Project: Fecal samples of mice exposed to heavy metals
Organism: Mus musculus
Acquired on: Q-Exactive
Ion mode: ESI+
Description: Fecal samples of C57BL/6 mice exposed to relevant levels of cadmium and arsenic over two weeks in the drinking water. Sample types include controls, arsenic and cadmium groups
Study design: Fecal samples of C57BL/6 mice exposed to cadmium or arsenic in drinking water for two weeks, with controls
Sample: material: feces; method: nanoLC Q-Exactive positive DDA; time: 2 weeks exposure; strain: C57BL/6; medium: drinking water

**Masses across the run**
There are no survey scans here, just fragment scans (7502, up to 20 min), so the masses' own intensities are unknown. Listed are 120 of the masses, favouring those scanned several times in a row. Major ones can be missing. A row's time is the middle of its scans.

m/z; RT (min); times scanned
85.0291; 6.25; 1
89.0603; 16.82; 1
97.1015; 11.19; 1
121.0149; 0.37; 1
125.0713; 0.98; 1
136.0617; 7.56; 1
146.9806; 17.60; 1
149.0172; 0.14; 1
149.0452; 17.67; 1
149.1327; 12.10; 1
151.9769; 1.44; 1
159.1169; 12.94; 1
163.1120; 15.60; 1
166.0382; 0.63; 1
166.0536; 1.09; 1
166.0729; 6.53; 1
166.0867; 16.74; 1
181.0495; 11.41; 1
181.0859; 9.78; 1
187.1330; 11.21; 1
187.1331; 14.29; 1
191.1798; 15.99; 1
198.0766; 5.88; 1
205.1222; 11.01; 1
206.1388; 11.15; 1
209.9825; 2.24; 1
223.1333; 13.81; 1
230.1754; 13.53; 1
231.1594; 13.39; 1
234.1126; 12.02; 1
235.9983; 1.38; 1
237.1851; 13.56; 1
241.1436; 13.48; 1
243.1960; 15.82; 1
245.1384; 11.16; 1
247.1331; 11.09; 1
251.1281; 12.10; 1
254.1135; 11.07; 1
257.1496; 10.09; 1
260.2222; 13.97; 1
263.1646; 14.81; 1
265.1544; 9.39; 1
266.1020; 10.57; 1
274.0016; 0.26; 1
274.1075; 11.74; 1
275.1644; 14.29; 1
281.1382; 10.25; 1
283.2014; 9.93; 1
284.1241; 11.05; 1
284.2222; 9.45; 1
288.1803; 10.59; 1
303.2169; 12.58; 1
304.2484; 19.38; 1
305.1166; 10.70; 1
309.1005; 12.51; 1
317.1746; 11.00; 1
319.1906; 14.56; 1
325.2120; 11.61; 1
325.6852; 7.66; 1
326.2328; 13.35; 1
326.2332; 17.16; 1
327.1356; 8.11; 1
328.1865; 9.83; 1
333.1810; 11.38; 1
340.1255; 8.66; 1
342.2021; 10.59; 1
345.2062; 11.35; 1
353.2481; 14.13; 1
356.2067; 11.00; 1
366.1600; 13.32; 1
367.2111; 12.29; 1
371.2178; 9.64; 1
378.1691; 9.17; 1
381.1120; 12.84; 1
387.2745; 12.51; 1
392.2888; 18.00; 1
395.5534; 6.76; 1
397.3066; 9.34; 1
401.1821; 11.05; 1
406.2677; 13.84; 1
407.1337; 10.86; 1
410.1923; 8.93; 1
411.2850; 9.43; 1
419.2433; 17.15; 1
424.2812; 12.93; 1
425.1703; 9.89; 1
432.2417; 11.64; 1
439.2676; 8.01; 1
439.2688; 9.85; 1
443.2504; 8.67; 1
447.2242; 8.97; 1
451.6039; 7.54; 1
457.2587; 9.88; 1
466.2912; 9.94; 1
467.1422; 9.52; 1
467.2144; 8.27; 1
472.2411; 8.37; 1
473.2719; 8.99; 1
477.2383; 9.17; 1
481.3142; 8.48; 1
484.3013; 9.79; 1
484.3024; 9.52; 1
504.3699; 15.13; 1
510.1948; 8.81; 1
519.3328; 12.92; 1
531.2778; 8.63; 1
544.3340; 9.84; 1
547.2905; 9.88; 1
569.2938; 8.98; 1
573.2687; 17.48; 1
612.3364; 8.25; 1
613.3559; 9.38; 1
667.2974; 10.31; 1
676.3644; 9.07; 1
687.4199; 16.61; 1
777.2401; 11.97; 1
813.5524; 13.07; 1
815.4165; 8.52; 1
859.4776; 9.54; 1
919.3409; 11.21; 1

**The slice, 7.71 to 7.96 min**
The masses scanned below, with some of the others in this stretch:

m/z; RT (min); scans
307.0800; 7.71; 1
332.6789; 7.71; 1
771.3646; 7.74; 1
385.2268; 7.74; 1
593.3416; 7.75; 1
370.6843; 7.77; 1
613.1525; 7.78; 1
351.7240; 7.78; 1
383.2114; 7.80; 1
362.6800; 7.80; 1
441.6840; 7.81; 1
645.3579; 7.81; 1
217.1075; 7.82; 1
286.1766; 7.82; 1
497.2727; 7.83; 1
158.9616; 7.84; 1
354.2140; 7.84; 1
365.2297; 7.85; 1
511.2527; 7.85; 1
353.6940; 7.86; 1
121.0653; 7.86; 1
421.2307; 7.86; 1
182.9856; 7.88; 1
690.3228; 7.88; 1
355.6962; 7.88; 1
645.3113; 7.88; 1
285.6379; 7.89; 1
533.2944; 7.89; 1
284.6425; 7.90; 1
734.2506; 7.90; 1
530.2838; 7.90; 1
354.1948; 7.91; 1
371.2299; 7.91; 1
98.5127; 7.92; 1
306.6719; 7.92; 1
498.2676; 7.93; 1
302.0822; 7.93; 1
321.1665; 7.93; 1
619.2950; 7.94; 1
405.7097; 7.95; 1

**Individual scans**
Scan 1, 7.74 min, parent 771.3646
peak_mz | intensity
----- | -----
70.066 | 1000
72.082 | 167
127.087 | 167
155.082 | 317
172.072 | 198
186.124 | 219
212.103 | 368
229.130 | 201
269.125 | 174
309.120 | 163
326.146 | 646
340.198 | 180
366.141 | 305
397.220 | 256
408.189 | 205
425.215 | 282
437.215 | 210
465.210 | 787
By mass alone: 172.072 C6H10N3O3+, 72.082 C4H10N+, 70.066 C4H8N+. Often a marker: 70.066 (proline immonium); isomers are possible. Formula: undetermined. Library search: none.

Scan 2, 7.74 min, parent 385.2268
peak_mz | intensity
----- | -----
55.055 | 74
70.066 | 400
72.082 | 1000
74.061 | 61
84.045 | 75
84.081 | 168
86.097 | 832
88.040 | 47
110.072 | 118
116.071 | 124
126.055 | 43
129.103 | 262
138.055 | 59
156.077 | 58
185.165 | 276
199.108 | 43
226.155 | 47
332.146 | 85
By mass alone: 116.071 C5H10NO2+, 86.097 C5H12N+, 84.081 C5H10N+, 72.082 C4H10N+, 70.066 C4H8N+. Often a marker: 86.097 (leucine or isoleucine immonium), 84.081 (lysine or pipecolate immonium), 70.066 (proline immonium); isomers are possible. Formula candidates: C18H33N4O3S+ 0.13. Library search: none.

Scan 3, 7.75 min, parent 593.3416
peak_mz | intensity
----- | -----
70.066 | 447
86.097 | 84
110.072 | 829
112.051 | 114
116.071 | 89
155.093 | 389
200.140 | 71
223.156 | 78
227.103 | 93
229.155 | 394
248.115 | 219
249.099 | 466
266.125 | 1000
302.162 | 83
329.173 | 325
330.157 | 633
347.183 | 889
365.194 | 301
By mass alone: 155.093 C6H11N4O+, 116.071 C5H10NO2+, 112.051 C4H6N3O+, 110.072 C5H8N3+, 70.066 C4H8N+. Often a marker: 110.072 (histidine immonium), 70.066 (proline immonium); isomers are possible. Formula: undetermined. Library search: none.

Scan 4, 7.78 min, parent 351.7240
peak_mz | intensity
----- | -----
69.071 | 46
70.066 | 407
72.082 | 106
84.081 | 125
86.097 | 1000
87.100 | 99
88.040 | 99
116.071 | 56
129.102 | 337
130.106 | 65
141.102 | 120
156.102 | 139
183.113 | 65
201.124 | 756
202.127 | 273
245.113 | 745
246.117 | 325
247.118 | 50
By mass alone: 88.040 C3H6NO2+, 86.097 C5H12N+, 84.081 C5H10N+, 72.082 C4H10N+, 70.066 C4H8N+. Often a marker: 86.097 (leucine or isoleucine immonium), 70.066 (proline immonium); isomers are possible. Formula: undetermined. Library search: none.

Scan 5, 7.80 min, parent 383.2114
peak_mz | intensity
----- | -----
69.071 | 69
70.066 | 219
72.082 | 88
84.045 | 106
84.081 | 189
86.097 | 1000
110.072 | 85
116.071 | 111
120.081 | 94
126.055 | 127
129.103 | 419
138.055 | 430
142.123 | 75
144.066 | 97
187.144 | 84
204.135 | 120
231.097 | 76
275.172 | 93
By mass alone: 116.071 C5H10NO2+, 86.097 C5H12N+, 84.081 C5H10N+, 84.045 C4H6NO+, 70.066 C4H8N+. Often a marker: 86.097 (leucine or isoleucine immonium), 84.081 (lysine or pipecolate immonium), 70.066 (proline immonium); isomers are possible. Formula candidates: C18H31N4O3S+ 0.22. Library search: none.

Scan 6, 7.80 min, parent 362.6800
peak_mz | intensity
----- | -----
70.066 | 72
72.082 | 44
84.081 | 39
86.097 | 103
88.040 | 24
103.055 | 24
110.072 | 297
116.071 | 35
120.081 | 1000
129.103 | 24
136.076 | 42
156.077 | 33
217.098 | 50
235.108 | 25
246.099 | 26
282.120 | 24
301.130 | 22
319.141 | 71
By mass alone: 120.081 C8H10N+, 110.072 C5H8N3+, 86.097 C5H12N+, 70.066 C4H8N+. Often a marker: 120.081 (phenylalanine immonium), 110.072 (histidine immonium); isomers are possible. Formula: undetermined. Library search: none.

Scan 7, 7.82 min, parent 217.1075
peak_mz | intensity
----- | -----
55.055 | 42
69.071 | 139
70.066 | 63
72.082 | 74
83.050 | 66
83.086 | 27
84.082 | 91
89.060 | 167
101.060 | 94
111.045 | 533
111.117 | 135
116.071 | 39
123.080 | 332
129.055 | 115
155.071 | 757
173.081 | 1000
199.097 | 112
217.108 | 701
Neutral losses: H2O to 199.097. Fragment formulas: 173.081 C8H13O4+, 155.071 C8H11O3+. [M+H]+ of C10H16O5; best candidate, uncertain: Lactone G (AA-DEG), O=C1CCCCC(=O)OCCOCCO1. Estimated probability 0.60.
Ranked candidates for C10H16O5 [M+H]+: Lactone G (AA-DEG), O=C1CCCCC(=O)OCCOCCO1 (60%) | none of these (40%)

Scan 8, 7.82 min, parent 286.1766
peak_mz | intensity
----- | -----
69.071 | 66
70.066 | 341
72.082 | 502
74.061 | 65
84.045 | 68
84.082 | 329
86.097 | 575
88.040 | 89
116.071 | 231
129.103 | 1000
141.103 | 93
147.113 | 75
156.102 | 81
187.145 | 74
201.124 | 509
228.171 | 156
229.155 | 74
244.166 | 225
Assigned ions: 201.124 C9H17N2O3+, 129.103 C6H13N2O+, 86.097 C5H12N+, 84.082 C5H10N+, 72.082 C4H10N+, 70.066 C4H8N+. Ion C13H24N3O4+, likely [M+H]+ of C13H23N3O4; structure open. Estimated probability 0.96.

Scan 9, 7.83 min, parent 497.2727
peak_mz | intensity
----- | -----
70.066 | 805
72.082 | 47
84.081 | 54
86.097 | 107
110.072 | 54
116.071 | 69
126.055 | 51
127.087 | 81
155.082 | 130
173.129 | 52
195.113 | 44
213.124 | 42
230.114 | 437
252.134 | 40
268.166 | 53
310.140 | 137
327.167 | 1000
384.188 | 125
Fragments: 384.188 C16H26N5O6+, 327.167 C14H23N4O5+, 310.140 C14H20N3O5+, 230.114 C9H16N3O4+, 155.082 C7H11N2O2+, 70.066 C4H8N+. Ion C22H37N6O7+, likely [M+H]+ of C22H36N6O7; structure open. Estimated probability 0.99. Class: Polypeptides.

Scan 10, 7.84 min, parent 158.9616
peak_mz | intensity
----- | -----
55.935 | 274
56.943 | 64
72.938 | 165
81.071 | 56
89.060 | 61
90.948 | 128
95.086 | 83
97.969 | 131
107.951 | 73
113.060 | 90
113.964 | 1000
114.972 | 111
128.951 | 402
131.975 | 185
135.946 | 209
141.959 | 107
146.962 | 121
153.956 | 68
Reads as salt cluster ion. Estimated probability 0.80.

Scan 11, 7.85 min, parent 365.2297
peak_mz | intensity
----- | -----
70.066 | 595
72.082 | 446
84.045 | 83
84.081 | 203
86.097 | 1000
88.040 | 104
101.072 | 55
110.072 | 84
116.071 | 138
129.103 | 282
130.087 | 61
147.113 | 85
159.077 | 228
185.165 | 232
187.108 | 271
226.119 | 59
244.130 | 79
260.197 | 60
Neutral losses: C6H12O6 to 185.165. By mass alone: 159.077 C6H11N2O3+, 86.097 C5H12N+, 84.081 C5H10N+, 72.082 C4H10N+, 70.066 C4H8N+. Often a marker: 86.097 (leucine or isoleucine immonium), 84.081 (lysine or pipecolate immonium), 70.066 (proline immonium); isomers are possible. Formula candidates: C17H29N6O3+ 0.12. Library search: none.

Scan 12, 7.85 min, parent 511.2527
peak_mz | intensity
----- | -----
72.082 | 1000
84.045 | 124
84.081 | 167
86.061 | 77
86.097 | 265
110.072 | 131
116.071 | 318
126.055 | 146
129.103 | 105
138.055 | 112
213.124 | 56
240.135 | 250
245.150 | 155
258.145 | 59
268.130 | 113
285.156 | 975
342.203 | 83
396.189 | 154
By mass alone: 116.071 C5H10NO2+, 86.097 C5H12N+, 84.081 C5H10N+, 84.045 C4H6NO+, 72.082 C4H10N+. Often a marker: 86.097 (leucine or isoleucine immonium), 84.081 (lysine or pipecolate immonium); isomers are possible. Formula: undetermined. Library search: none.

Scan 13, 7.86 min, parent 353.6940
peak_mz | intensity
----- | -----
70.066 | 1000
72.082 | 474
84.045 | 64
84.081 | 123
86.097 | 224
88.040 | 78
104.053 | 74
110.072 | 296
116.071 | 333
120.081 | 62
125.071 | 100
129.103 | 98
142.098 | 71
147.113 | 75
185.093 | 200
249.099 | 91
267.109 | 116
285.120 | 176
By mass alone: 116.071 C5H10NO2+, 110.072 C5H8N3+, 86.097 C5H12N+, 72.082 C4H10N+, 70.066 C4H8N+. Often a marker: 110.072 (histidine immonium), 86.097 (leucine or isoleucine immonium), 70.066 (proline immonium); isomers are possible. Formula: undetermined. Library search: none.

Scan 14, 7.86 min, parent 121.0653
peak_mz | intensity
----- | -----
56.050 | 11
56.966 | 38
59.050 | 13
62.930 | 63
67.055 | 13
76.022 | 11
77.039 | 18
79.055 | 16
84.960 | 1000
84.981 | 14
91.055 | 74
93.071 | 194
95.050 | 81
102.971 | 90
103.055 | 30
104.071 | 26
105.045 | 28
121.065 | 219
Neutral losses: CO to 93.071. The ion is C8H9O+. A better scan would help confirm this. Some main peaks are unassigned, so the spectrum may be mixed.

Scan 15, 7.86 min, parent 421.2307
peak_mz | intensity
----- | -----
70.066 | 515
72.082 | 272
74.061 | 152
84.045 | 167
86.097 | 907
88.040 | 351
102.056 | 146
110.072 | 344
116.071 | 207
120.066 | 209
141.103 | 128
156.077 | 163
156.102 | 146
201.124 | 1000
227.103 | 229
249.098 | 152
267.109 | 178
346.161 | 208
By mass alone: 110.072 C5H8N3+, 88.040 C3H6NO2+, 86.097 C5H12N+, 72.082 C4H10N+, 70.066 C4H8N+. Often a marker: 110.072 (histidine immonium), 70.066 (proline immonium); isomers are possible. Formula: undetermined. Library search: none.

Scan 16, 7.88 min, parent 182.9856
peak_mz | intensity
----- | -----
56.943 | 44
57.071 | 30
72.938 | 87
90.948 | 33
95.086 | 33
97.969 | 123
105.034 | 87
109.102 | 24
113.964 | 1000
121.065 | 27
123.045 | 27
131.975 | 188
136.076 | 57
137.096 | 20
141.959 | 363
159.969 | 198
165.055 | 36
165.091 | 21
Reads as inorganic or metal-containing ion. Estimated probability 0.80.

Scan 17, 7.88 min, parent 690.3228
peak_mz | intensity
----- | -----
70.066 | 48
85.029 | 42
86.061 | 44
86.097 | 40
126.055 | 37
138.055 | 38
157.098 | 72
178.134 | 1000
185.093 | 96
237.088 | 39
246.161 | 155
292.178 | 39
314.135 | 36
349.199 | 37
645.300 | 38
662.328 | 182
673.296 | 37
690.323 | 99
Neutral losses: CO to 662.328. Formula: undetermined. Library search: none.

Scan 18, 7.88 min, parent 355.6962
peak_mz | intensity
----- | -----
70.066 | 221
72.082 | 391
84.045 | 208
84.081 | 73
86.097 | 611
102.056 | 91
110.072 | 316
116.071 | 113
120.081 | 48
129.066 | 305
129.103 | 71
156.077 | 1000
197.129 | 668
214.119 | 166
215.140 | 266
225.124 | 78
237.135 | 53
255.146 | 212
By mass alone: 129.066 C5H9N2O2+, 110.072 C5H8N3+, 86.097 C5H12N+, 72.082 C4H10N+, 70.066 C4H8N+. Often a marker: 110.072 (histidine immonium), 86.097 (leucine or isoleucine immonium), 70.066 (proline immonium); isomers are possible. Formula: undetermined. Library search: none.

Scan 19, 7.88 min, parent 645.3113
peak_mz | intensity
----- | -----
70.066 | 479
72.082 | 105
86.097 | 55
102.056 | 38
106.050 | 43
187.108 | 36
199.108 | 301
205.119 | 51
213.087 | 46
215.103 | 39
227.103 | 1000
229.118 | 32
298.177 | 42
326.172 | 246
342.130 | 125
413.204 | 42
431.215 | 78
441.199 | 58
Fragments: 326.172 C15H24N3O5+, 205.119 C8H17N2O4+, 199.108 C9H15N2O3+, 86.097 C5H12N+, 72.082 C4H10N+, 70.066 C4H8N+. Ion C27H45N6O12+, likely [M+H]+ of C27H44N6O12; structure open. Estimated probability 1.00. Class: Polypeptides.

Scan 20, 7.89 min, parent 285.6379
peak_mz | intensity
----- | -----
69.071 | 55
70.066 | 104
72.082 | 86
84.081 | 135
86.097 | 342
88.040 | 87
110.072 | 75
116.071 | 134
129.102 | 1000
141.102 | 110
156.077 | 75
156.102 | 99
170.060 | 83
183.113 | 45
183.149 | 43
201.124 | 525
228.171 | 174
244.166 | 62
By mass alone: 84.081 C5H10N+, 72.082 C4H10N+, 70.066 C4H8N+, 69.071 C5H9+. Formula: undetermined. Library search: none.

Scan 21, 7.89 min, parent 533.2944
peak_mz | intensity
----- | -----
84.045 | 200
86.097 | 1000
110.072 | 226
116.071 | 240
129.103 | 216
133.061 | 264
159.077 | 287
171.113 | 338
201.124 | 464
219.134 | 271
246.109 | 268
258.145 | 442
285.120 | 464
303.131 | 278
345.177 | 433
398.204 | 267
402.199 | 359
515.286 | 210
Neutral losses: H2O to 515.286. By mass alone: 159.077 C6H11N2O3+, 116.071 C5H10NO2+, 110.072 C5H8N3+, 86.097 C5H12N+, 84.045 C4H6NO+. Often a marker: 110.072 (histidine immonium), 84.045 (glutamate or glutamine fragment); isomers are possible. Formula candidates: C22H41N6O9+ 0.09. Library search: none.

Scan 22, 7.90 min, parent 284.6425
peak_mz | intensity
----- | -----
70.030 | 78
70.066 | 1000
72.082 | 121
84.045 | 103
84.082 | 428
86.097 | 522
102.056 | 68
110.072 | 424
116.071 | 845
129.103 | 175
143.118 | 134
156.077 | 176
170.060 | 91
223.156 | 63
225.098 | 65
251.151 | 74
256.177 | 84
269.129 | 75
By mass alone: 84.082 C5H10N+, 84.045 C4H6NO+, 72.082 C4H10N+, 70.066 C4H8N+, 70.030 C3H4NO+. Often a marker: 84.082 (lysine or pipecolate immonium), 70.066 (proline immonium); isomers are possible. Formula: undetermined. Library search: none.

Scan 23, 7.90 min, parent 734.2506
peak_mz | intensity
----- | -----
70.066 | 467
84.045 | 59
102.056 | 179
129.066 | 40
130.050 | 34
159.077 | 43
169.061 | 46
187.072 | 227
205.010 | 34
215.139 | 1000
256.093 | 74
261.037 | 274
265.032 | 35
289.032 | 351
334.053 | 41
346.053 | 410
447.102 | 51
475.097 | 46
By mass alone: 102.056 C4H8NO2+, 84.045 C4H6NO+, 70.066 C4H8N+. Often a marker: 70.066 (proline immonium); isomers are possible. Formula: undetermined. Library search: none.

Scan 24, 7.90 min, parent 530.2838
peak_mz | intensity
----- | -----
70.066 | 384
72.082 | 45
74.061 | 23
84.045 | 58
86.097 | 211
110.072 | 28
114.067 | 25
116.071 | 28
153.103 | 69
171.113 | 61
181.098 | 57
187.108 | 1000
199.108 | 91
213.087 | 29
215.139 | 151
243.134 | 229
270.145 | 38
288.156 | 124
Fragments: 187.108 C8H15N2O3+, 70.066 C4H8N+. The ion is C23H40N5O9+. Estimated probability 1.00.

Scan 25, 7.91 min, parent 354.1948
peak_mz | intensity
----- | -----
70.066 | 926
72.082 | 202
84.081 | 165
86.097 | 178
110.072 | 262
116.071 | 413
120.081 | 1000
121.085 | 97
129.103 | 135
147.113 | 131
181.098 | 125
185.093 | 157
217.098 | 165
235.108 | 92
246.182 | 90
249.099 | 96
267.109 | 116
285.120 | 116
By mass alone: 120.081 C8H10N+, 116.071 C5H10NO2+, 110.072 C5H8N3+, 72.082 C4H10N+, 70.066 C4H8N+. Often a marker: 120.081 (phenylalanine immonium), 110.072 (histidine immonium), 70.066 (proline immonium); isomers are possible. Formula: undetermined. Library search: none.

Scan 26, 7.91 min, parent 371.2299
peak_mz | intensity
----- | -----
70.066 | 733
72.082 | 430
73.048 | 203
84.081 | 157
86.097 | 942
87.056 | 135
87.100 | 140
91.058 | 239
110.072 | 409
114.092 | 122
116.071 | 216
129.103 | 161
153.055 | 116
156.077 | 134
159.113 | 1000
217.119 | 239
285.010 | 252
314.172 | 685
By mass alone: 116.071 C5H10NO2+, 110.072 C5H8N3+, 86.097 C5H12N+, 72.082 C4H10N+, 70.066 C4H8N+. Often a marker: 110.072 (histidine immonium), 86.097 (leucine or isoleucine immonium), 70.066 (proline immonium); isomers are possible. Formula candidates: C17H31N4O5+ 0.12. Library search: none.

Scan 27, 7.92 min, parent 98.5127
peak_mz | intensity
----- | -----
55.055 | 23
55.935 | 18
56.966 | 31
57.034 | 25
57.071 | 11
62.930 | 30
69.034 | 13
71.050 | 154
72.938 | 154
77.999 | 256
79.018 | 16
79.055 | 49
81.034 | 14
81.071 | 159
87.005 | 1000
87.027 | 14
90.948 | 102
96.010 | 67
Formula: undetermined. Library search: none.

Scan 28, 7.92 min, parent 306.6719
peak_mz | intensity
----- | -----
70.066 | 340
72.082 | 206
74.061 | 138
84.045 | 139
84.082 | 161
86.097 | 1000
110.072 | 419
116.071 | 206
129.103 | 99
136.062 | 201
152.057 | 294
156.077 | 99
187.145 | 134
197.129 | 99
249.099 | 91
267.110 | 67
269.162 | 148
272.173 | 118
By mass alone: 86.097 C5H12N+, 84.082 C5H10N+, 84.045 C4H6NO+, 72.082 C4H10N+, 70.066 C4H8N+. Often a marker: 86.097 (leucine or isoleucine immonium), 84.082 (lysine or pipecolate immonium), 70.066 (proline immonium); isomers are possible. Formula: undetermined. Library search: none.

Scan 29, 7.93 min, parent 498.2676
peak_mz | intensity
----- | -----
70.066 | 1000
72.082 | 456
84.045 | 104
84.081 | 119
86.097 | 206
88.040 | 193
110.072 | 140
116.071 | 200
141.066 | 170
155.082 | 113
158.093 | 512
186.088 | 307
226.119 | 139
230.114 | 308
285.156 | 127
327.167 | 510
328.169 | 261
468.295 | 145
By mass alone: 158.093 C6H12N3O2+, 116.071 C5H10NO2+, 86.097 C5H12N+, 72.082 C4H10N+, 70.066 C4H8N+. Often a marker: 86.097 (leucine or isoleucine immonium), 70.066 (proline immonium); isomers are possible. Formula: undetermined. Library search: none.

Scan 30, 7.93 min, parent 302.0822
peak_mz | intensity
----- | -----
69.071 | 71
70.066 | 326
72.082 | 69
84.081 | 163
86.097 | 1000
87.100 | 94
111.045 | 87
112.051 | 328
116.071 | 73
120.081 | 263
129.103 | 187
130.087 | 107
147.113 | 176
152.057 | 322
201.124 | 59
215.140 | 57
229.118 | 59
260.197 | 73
By mass alone: 120.081 C8H10N+, 112.051 C4H6N3O+, 86.097 C5H12N+, 84.081 C5H10N+, 70.066 C4H8N+. Often a marker: 120.081 (phenylalanine immonium), 86.097 (leucine or isoleucine immonium), 84.081 (lysine or pipecolate immonium); isomers are possible. Formula: undetermined. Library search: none.

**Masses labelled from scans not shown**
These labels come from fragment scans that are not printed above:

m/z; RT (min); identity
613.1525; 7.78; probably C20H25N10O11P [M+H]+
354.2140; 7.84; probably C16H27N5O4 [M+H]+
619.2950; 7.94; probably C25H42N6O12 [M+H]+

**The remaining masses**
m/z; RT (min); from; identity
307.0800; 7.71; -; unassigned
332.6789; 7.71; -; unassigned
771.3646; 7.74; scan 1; unassigned
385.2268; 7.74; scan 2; unassigned
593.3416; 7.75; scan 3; unassigned
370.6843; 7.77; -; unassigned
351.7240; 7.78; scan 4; unassigned
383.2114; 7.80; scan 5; unassigned
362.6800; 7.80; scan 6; unassigned
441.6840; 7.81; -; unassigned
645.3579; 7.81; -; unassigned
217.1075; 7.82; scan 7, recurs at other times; tentatively Lactone G (AA-DEG), C10H16O5 [M+H]+, usually a lab contaminant (perhaps background, or a peak's tail)
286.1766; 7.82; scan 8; probably C13H23N3O4 [M+H]+
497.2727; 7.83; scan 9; probably C22H36N6O7 [M+H]+
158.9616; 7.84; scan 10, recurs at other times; probably a salt cluster ion (perhaps background, or a peak's tail)
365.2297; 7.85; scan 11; unassigned
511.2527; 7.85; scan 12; unassigned
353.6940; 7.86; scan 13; unassigned
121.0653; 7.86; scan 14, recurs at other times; probably C8H9O+ (the spectrum may be mixed) (perhaps background, or a peak's tail)
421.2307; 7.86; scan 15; unassigned
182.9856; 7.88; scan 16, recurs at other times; probably an inorganic or metal-containing ion (perhaps background, or a peak's tail)
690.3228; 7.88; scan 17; unassigned
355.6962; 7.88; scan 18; unassigned
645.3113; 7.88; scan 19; probably C27H44N6O12 [M+H]+
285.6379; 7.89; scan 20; unassigned
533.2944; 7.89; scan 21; unassigned
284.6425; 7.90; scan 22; unassigned
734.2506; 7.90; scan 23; unassigned
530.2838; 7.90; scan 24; C23H40N5O9+
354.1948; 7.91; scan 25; unassigned
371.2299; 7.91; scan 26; unassigned
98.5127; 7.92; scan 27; unassigned
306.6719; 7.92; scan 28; unassigned
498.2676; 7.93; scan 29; unassigned
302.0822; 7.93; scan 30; unassigned
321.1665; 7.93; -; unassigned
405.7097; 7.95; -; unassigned